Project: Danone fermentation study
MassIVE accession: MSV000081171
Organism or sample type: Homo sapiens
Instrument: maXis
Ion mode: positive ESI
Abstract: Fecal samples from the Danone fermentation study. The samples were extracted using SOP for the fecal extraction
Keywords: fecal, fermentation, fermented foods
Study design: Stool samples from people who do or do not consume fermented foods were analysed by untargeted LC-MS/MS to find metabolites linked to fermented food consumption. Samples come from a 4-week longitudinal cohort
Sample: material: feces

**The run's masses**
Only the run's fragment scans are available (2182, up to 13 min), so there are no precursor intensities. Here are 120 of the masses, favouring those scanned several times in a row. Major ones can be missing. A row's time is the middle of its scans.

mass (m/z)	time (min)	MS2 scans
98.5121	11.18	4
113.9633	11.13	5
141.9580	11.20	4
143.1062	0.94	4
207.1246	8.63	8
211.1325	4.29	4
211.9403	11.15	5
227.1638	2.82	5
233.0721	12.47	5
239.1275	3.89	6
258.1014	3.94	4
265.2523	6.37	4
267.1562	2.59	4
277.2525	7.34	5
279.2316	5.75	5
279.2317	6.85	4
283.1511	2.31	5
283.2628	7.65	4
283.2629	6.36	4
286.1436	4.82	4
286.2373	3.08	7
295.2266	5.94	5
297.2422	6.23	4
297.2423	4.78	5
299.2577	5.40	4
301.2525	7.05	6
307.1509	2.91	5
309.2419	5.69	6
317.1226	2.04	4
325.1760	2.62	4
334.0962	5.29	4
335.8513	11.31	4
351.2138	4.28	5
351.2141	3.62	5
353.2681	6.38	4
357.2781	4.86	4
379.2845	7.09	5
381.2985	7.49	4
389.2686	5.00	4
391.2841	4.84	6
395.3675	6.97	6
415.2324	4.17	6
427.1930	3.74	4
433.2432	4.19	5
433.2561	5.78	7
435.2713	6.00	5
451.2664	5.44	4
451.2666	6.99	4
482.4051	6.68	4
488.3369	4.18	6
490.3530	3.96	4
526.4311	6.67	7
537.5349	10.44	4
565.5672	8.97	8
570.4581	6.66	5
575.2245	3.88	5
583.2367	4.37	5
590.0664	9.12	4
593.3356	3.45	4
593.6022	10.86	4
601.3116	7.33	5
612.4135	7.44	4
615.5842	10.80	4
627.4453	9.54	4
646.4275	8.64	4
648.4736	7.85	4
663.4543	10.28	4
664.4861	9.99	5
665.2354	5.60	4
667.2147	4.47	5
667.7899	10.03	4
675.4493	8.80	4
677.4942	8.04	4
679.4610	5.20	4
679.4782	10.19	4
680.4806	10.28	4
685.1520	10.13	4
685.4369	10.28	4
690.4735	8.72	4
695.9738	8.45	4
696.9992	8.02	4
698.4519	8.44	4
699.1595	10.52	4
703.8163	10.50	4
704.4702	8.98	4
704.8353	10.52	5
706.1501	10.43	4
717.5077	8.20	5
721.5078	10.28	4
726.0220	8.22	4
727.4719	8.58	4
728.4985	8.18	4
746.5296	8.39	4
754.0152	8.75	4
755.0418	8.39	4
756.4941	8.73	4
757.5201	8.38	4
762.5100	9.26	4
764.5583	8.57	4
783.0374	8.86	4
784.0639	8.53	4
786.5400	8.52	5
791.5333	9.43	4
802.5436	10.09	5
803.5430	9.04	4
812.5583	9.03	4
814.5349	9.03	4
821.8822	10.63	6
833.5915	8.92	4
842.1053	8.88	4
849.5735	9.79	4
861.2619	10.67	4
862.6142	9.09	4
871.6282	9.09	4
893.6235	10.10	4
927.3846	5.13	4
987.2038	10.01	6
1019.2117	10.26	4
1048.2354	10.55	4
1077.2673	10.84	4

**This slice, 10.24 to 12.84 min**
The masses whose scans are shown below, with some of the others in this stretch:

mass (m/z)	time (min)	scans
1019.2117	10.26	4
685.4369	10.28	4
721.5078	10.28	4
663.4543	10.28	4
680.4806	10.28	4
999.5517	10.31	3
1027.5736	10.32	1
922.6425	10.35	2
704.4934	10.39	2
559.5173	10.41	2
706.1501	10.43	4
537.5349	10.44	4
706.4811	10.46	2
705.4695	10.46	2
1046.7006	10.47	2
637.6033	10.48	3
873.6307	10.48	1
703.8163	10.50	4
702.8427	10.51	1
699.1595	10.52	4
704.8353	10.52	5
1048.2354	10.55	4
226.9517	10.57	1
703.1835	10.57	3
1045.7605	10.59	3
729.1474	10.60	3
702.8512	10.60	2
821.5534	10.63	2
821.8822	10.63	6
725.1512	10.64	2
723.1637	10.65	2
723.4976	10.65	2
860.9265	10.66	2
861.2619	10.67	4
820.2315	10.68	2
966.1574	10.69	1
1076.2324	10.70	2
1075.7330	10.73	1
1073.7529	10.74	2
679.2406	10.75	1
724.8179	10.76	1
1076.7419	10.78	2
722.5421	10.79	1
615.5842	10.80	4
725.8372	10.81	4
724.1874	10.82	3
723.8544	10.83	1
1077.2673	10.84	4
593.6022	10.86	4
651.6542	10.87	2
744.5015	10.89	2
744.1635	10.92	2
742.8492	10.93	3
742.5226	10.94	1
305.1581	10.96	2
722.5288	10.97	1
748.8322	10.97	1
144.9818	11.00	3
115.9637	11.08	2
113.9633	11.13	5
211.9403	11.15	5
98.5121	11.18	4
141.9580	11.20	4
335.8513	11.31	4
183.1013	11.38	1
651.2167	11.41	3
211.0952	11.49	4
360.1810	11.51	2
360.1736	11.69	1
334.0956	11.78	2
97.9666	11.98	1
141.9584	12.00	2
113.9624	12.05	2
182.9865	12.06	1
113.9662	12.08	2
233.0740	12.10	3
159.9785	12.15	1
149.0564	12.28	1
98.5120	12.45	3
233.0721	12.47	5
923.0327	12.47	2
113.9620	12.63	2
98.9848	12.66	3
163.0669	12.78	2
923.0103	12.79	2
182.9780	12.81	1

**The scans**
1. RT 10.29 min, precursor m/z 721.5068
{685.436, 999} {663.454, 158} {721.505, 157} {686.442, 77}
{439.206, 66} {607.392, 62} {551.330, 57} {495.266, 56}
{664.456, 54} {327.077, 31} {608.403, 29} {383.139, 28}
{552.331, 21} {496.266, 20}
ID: Tentative composition C44H70N2O4P+. This ion alone may not settle the call. Much of the strong signal is not assigned to this ion.

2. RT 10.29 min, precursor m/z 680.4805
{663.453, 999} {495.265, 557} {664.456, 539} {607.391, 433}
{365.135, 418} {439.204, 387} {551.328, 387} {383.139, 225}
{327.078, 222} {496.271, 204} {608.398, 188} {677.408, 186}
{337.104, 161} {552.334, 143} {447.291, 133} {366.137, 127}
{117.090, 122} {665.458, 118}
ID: Likely Tris(2,4-di-tert-butylphenyl)phosphate, CC(C)(C)c1ccc(OP(=O)(Oc2ccc(C(C)(C)C)cc2C(C)(C)C)Oc2ccc(C(C)(C)C)cc2C(C)(C)C)c(C(C)(C)C)c1 (C42H63O4P, [M+NH4]+). Confidence 0.81. Class: Organic phosphoric acids and derivatives.
Chance of each structure for C42H63O4P [M+NH4]+:
0.81 Tris(2,4-di-tert-butylphenyl)phosphate, CC(C)(C)c1ccc(OP(=O)(Oc2ccc(C(C)(C)C)cc2C(C)(C)C)Oc2ccc(C(C)(C)C)cc2C(C)(C)C)c(C(C)(C)C)c1
0.19 none of these
Peak assignments:
663.453: C42H64O4P+ (loss of NH3)
608.398: C38H57O4P+•
607.391: C38H56O4P+ (loss of C4H11N)
551.328: C34H48O4P+
495.265: C30H40O4P+
439.204: C26H32O4P+
383.139: C22H24O4P+
327.078: C18H16O4P+

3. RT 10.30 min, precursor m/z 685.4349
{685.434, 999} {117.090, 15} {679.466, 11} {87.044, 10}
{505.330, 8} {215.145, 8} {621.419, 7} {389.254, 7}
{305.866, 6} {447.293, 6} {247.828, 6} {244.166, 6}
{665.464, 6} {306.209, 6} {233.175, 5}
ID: Elutes with scan 2, and the two masses fit one molecule, C42H63O4P, as [M+NH4]+ there and [M+Na]+ here. The ion is then C42H63NaO4P+.

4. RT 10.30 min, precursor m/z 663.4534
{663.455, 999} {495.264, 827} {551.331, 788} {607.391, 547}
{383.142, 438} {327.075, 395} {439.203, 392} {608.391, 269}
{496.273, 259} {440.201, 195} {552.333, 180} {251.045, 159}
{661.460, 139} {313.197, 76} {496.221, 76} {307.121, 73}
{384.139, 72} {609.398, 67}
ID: Comes out with scan 2, and together they fit one molecule, C42H63O4P, as [M+NH4]+ there and [M+H]+ here. Likely Tris(2,4-di-tert-butylphenyl)phosphate, CC(C)(C)c1ccc(OP(=O)(Oc2ccc(C(C)(C)C)cc2C(C)(C)C)Oc2ccc(C(C)(C)C)cc2C(C)(C)C)c(C(C)(C)C)c1 (C42H63O4P, [M+H]+).

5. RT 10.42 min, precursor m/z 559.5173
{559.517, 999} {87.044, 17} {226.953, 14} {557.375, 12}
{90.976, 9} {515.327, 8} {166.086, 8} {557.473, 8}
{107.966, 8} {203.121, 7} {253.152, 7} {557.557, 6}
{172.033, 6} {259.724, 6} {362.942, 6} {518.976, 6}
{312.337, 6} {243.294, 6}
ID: Tentative composition C34H68N2NaO2+. This ion alone may not settle the call.

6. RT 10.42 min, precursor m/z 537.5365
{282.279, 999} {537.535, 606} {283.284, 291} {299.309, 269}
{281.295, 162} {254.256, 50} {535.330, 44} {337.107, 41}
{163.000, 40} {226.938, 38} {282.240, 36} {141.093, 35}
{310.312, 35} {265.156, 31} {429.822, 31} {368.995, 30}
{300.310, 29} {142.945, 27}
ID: [M+H]+ of C34H68N2O2; a weak lead is N-[2-(hexadecanoylamino)ethyl]hexadecanamide, CCCCCCCCCCCCCCCC(=O)NCCNC(=O)CCCCCCCCCCCCCCC or something close to it. This scan alone may not settle the call. Confidence 0.69.
Peak assignments:
537.535: C34H69N2O2+ precursor
282.279: C18H36NO+
281.295: C18H37N2+

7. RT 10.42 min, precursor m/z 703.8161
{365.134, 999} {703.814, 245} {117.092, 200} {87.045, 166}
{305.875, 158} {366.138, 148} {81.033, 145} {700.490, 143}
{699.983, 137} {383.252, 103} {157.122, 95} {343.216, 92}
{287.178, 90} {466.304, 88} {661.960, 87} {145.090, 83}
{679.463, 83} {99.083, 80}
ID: Low-mass fragments fit 157.122 C9H17O2+, 81.033 C5H5O+.

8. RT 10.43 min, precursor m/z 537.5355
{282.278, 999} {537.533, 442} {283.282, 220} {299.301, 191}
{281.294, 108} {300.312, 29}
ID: [M+H]+ of C34H68N2O2; a weak lead is N-[2-(hexadecanoylamino)ethyl]hexadecanamide, CCCCCCCCCCCCCCCC(=O)NCCNC(=O)CCCCCCCCCCCCCCC or something close to it. This scan alone may not settle the call. Confidence 0.70.
Peak assignments:
537.533: C34H69N2O2+ precursor
282.278: C18H36NO+
281.294: C18H37N2+

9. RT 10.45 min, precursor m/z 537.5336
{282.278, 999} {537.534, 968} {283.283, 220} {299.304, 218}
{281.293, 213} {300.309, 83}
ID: [M+H]+ of C34H68N2O2; a weak lead is N-[2-(hexadecanoylamino)ethyl]hexadecanamide, CCCCCCCCCCCCCCCC(=O)NCCNC(=O)CCCCCCCCCCCCCCC or something close to it. Confidence 0.68. Class: Fatty Acyls.
Peak assignments:
537.534: C34H69N2O2+ precursor
282.278: C18H36NO+

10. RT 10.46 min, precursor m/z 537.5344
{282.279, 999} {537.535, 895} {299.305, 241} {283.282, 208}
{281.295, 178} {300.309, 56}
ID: [M+H]+ of C34H68N2O2; a weak lead is N-[2-(hexadecanoylamino)ethyl]hexadecanamide, CCCCCCCCCCCCCCCC(=O)NCCNC(=O)CCCCCCCCCCCCCCC or something close to it. Confidence 0.68. Class: Fatty Acyls.
Peak assignments:
537.535: C34H69N2O2+ precursor
299.305: C18H39N2O+
282.279: C18H36NO+
281.295: C18H37N2+

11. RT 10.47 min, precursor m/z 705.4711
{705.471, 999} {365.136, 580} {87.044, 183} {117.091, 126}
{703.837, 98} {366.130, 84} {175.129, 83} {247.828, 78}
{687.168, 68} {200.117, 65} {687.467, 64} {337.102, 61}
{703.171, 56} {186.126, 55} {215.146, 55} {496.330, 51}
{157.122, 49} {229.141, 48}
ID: Low-mass fragments fit 157.122 C9H17O2+, 117.091 C6H13O2+, 87.044 C4H7O2+.

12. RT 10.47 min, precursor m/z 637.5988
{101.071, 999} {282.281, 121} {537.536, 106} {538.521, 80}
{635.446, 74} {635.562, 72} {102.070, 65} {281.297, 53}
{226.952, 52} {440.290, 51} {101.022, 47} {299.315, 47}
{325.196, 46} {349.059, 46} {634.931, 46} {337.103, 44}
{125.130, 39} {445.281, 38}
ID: Reads as inorganic or metal-containing ion. This scan alone may not settle the call. Confidence 0.78.

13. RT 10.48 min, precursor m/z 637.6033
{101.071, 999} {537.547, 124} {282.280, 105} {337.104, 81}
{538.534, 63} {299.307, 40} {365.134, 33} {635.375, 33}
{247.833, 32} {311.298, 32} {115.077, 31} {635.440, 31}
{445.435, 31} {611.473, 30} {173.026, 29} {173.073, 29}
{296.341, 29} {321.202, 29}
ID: Candidate ion formulas, none certain: C43H77N2O+ 0.23. Low-mass fragments fit 101.071 C4H9N2O+.

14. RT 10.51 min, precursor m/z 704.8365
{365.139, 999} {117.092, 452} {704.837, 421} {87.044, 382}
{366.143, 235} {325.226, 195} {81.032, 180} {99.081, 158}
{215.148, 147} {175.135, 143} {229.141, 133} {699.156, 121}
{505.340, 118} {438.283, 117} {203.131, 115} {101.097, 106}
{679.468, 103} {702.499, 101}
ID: Low-mass fragments fit 99.081 C6H11O+, 87.044 C4H7O2+.

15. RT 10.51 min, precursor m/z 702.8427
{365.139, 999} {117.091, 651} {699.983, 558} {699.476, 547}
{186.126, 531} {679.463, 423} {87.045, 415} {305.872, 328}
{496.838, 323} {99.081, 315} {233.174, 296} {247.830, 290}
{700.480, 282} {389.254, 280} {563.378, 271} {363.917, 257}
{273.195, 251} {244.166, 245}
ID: Low-mass fragments fit 117.091 C6H13O2+, 99.081 C6H11O+.

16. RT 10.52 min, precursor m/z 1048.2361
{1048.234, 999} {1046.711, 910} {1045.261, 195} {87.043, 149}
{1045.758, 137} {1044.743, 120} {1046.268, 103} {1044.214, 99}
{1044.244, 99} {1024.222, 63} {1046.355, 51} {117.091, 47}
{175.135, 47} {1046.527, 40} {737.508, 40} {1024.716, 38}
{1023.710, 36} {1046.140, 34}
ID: Low-mass fragments fit 117.091 C6H13O2+, 87.043 C4H7O2+.

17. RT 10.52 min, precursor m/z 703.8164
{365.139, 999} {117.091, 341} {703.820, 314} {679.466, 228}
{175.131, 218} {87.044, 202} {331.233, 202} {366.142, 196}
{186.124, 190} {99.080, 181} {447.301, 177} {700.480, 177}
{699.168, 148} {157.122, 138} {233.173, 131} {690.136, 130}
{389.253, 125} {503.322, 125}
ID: Low-mass fragments fit 157.122 C9H17O2+, 117.091 C6H13O2+, 87.044 C4H7O2+.

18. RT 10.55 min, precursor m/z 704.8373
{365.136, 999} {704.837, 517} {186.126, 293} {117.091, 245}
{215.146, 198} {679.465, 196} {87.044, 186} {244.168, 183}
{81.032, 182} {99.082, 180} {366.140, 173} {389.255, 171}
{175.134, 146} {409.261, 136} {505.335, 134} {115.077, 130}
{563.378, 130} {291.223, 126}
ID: Low-mass fragments fit 117.091 C6H13O2+, 87.044 C4H7O2+.

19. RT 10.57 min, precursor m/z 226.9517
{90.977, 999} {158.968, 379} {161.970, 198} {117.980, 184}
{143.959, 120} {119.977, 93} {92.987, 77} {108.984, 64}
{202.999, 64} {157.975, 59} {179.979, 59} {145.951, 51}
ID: Reads as salt cluster ion. Confidence 0.80.

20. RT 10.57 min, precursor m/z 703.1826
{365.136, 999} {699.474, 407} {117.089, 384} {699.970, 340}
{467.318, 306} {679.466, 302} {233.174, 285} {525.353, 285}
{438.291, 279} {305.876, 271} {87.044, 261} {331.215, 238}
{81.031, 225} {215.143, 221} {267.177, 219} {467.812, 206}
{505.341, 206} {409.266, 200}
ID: Low-mass fragments fit 87.044 C4H7O2+.

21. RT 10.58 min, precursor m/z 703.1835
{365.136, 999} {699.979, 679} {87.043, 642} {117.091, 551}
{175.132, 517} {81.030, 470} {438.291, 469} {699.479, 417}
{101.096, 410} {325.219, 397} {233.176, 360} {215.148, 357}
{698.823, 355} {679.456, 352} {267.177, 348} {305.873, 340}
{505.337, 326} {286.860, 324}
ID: Low-mass fragments fit 117.091 C6H13O2+, 101.096 C6H13O+, 87.043 C4H7O2+.

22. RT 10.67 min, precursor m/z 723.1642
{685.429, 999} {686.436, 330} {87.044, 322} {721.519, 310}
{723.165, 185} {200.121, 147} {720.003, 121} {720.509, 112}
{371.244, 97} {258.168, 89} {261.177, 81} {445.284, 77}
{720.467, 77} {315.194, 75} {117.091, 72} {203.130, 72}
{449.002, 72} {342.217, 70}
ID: Low-mass fragments fit 117.091 C6H13O2+, 87.044 C4H7O2+.

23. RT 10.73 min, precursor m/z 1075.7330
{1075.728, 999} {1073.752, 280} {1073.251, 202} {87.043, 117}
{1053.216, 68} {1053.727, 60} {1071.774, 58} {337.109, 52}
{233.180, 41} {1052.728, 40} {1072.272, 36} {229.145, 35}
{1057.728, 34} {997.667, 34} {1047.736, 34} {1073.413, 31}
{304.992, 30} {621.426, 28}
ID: Neutral losses: CO to 1047.736. Low-mass fragments fit 87.043 C4H7O2+.

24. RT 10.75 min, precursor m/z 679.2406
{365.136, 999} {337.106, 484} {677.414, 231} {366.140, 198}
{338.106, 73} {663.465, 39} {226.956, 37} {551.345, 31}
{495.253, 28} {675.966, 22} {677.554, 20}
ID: Tentative composition C35H35N8O5S+. This scan alone may not settle the call. Confidence 0.50.
Chance of each structure for C35H34N8O5S [M+H]+:
0.09 [C-]#[N+]C(=Cc1cc2c(s1)-c1ccc(N(C)CCOC(=O)NCc3ccc(COc4nc(N)nc5nc[nH]c45)cc3)cc1C2(C)C)C(=O)OC
0.05 COC(=O)C(C#N)=Cc1cc2c(s1)-c1ccc(N(C)CCOC(=O)NCc3ccc(COc4nc(N)nc5nc[nH]c45)cc3)cc1C2(C)C
0.86 none of these
Peak assignments:
338.106: C17H16N5OS+

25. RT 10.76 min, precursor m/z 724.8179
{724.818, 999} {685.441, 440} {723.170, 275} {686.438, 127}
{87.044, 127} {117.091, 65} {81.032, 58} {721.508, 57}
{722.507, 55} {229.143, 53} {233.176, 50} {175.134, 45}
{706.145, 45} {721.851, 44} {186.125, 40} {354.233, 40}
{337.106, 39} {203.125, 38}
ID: Low-mass fragments fit 117.091 C6H13O2+, 87.044 C4H7O2+.

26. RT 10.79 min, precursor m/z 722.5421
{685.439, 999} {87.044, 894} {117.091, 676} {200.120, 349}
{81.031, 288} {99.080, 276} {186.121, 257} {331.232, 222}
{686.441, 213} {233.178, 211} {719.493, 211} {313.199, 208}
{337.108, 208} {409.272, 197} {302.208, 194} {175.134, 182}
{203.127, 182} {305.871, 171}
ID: Low-mass fragments fit 117.091 C6H13O2+, 99.080 C6H11O+, 87.044 C4H7O2+.

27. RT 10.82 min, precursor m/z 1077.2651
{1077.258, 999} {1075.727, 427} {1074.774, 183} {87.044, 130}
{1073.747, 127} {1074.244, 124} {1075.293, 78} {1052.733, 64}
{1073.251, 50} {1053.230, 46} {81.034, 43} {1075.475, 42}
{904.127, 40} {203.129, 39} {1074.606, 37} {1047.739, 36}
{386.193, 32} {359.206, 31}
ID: Low-mass fragments fit 87.044 C4H7O2+, 81.034 C5H5O+.

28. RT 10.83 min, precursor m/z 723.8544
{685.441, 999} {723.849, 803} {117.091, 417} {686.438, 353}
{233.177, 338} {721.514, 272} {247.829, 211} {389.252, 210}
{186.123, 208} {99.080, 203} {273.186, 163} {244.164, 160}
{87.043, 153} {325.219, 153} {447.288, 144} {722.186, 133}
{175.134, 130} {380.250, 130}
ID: Low-mass fragments fit 117.091 C6H13O2+, 99.080 C6H11O+.

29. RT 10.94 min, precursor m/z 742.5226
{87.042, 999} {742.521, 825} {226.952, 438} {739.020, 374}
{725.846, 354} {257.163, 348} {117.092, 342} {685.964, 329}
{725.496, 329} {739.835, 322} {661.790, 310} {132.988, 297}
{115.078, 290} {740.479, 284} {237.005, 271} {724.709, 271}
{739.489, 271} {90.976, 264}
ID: Neutral losses: NH3 to 725.496.

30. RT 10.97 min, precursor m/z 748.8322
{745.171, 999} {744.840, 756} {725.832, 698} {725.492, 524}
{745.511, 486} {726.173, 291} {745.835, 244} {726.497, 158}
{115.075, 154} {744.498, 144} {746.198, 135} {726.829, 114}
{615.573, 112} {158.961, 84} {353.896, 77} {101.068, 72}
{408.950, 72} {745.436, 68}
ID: Low-mass fragments fit 115.075 C6H11O2+.

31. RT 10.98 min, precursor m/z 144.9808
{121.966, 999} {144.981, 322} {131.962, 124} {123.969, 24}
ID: Reads as inorganic or metal-containing ion. Confidence 0.80.

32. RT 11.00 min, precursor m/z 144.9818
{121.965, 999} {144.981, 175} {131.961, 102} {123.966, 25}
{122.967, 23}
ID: Reads as inorganic or metal-containing ion. Confidence 0.80.

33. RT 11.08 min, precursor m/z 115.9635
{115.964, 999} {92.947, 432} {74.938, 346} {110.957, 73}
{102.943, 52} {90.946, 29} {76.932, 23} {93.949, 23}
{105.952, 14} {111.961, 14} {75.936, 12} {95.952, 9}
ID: Reads as inorganic or metal-containing ion. Confidence 0.80.

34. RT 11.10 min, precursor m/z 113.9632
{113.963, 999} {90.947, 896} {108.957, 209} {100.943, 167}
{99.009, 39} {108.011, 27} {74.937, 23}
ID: Reads as inorganic or metal-containing ion. Confidence 0.80.

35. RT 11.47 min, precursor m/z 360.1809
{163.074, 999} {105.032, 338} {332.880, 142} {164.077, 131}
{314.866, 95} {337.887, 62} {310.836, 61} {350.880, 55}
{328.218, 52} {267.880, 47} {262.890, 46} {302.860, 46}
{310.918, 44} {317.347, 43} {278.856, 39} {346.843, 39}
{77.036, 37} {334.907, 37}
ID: The ion is C20H26NO5+. Confidence 0.91.
Peak assignments:
163.074: C10H11O2+

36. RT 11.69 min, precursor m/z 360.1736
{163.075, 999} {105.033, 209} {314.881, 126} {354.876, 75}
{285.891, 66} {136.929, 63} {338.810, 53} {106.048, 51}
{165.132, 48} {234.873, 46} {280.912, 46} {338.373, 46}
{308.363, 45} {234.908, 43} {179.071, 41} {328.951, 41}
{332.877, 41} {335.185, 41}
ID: Tentative composition C19H26N3O2S+. Confidence 0.53.
Peak assignments:
163.075: C10H11O2+
105.033: C7H5O+

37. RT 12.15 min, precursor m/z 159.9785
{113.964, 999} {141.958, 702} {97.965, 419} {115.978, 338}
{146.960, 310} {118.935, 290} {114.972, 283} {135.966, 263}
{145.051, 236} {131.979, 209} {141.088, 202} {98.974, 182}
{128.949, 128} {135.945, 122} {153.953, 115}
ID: Reads as inorganic or metal-containing ion. Confidence 0.65.

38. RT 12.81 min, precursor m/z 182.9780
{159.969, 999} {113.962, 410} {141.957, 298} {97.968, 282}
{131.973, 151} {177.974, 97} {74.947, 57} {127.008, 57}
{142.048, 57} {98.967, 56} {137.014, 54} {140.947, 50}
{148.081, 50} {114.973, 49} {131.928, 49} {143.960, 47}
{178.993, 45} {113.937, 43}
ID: Reads as inorganic or metal-containing ion. Confidence 0.80.

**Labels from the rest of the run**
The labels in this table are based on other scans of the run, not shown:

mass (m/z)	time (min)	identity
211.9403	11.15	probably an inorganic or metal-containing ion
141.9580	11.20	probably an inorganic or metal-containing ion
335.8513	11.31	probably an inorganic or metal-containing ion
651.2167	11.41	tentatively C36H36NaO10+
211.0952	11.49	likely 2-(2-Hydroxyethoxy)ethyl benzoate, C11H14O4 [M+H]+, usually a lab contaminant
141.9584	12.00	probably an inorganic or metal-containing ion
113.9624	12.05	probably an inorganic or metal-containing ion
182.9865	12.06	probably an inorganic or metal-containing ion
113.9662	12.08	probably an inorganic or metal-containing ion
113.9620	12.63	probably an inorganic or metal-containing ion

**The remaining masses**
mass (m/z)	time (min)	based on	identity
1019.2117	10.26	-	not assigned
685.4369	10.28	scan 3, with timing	probably [M+Na]+ of the molecule that gives 663.4543 (likely Tris(2,4-di-tert-butylphenyl)phosphate), usually a lab contaminant
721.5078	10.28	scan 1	tentatively C44H70N2O4P+ (the spectrum may be mixed)
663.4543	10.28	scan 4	likely Tris(2,4-di-tert-butylphenyl)phosphate, C42H63O4P [M+H]+, usually a lab contaminant
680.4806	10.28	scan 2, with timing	probably [M+NH4]+ of the molecule that gives 663.4543 (likely Tris(2,4-di-tert-butylphenyl)phosphate), usually a lab contaminant
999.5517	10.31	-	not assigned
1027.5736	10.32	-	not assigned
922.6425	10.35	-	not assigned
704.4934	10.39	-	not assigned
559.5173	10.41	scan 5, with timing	probably [M+Na]+ of the molecule that gives 537.5349 (tentatively N-[2-(hexadecanoylamino)ethyl]hexadecanamide or an isomer), usually a lab contaminant
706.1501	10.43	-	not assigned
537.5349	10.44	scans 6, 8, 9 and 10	tentatively N-[2-(hexadecanoylamino)ethyl]hexadecanamide or an isomer, C34H68N2O2 [M+H]+, usually a lab contaminant
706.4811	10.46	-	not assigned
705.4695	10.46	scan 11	not assigned
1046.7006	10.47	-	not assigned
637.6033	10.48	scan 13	not assigned
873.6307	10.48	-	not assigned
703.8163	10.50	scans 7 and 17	not assigned
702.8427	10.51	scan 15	not assigned
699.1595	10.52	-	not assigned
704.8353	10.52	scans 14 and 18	not assigned
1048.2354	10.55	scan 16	not assigned
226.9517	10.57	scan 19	probably a salt cluster ion
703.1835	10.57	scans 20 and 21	not assigned
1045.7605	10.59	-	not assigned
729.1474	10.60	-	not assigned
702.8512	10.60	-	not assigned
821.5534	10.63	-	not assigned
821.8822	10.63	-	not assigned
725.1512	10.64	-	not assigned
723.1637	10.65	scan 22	not assigned
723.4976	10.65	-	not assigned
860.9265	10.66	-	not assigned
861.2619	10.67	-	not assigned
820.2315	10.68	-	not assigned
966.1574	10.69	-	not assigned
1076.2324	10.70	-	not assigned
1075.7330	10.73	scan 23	not assigned
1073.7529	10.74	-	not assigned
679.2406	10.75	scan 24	tentatively C35H35N8O5S+
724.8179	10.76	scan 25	not assigned
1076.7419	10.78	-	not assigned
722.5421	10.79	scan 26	not assigned
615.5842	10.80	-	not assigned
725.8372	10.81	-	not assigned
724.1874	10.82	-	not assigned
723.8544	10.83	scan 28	not assigned
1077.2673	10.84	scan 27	not assigned
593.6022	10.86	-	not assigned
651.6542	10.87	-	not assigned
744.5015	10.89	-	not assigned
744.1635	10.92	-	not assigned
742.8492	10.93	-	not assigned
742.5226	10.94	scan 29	not assigned
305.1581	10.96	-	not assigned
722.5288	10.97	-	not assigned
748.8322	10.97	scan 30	not assigned
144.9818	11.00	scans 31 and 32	probably an inorganic or metal-containing ion
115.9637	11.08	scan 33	probably an inorganic or metal-containing ion
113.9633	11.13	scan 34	probably an inorganic or metal-containing ion
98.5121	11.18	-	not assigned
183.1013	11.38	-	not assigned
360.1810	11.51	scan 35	C20H26NO5+
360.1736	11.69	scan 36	tentatively C19H26N3O2S+
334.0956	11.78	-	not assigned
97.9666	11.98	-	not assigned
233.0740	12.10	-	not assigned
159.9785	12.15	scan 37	probably an inorganic or metal-containing ion
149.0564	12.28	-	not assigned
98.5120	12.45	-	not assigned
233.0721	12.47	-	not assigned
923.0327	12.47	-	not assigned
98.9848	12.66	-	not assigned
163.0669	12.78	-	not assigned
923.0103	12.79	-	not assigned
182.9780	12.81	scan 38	probably an inorganic or metal-containing ion

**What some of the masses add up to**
- At 10.28 min, 3 masses probably come from one molecule, likely Tris(2,4-di-tert-butylphenyl)phosphate (C42H63O4P), usually a lab contaminant: 663.4543 [M+H]+, 685.4369 [M+Na]+ and 680.4806 [M+NH4]+.
- At 10.44 min, 2 masses probably come from one molecule, tentatively N-[2-(hexadecanoylamino)ethyl]hexadecanamide or an isomer (C34H68N2O2), usually a lab contaminant: 537.5349 [M+H]+ and 559.5173 [M+Na]+.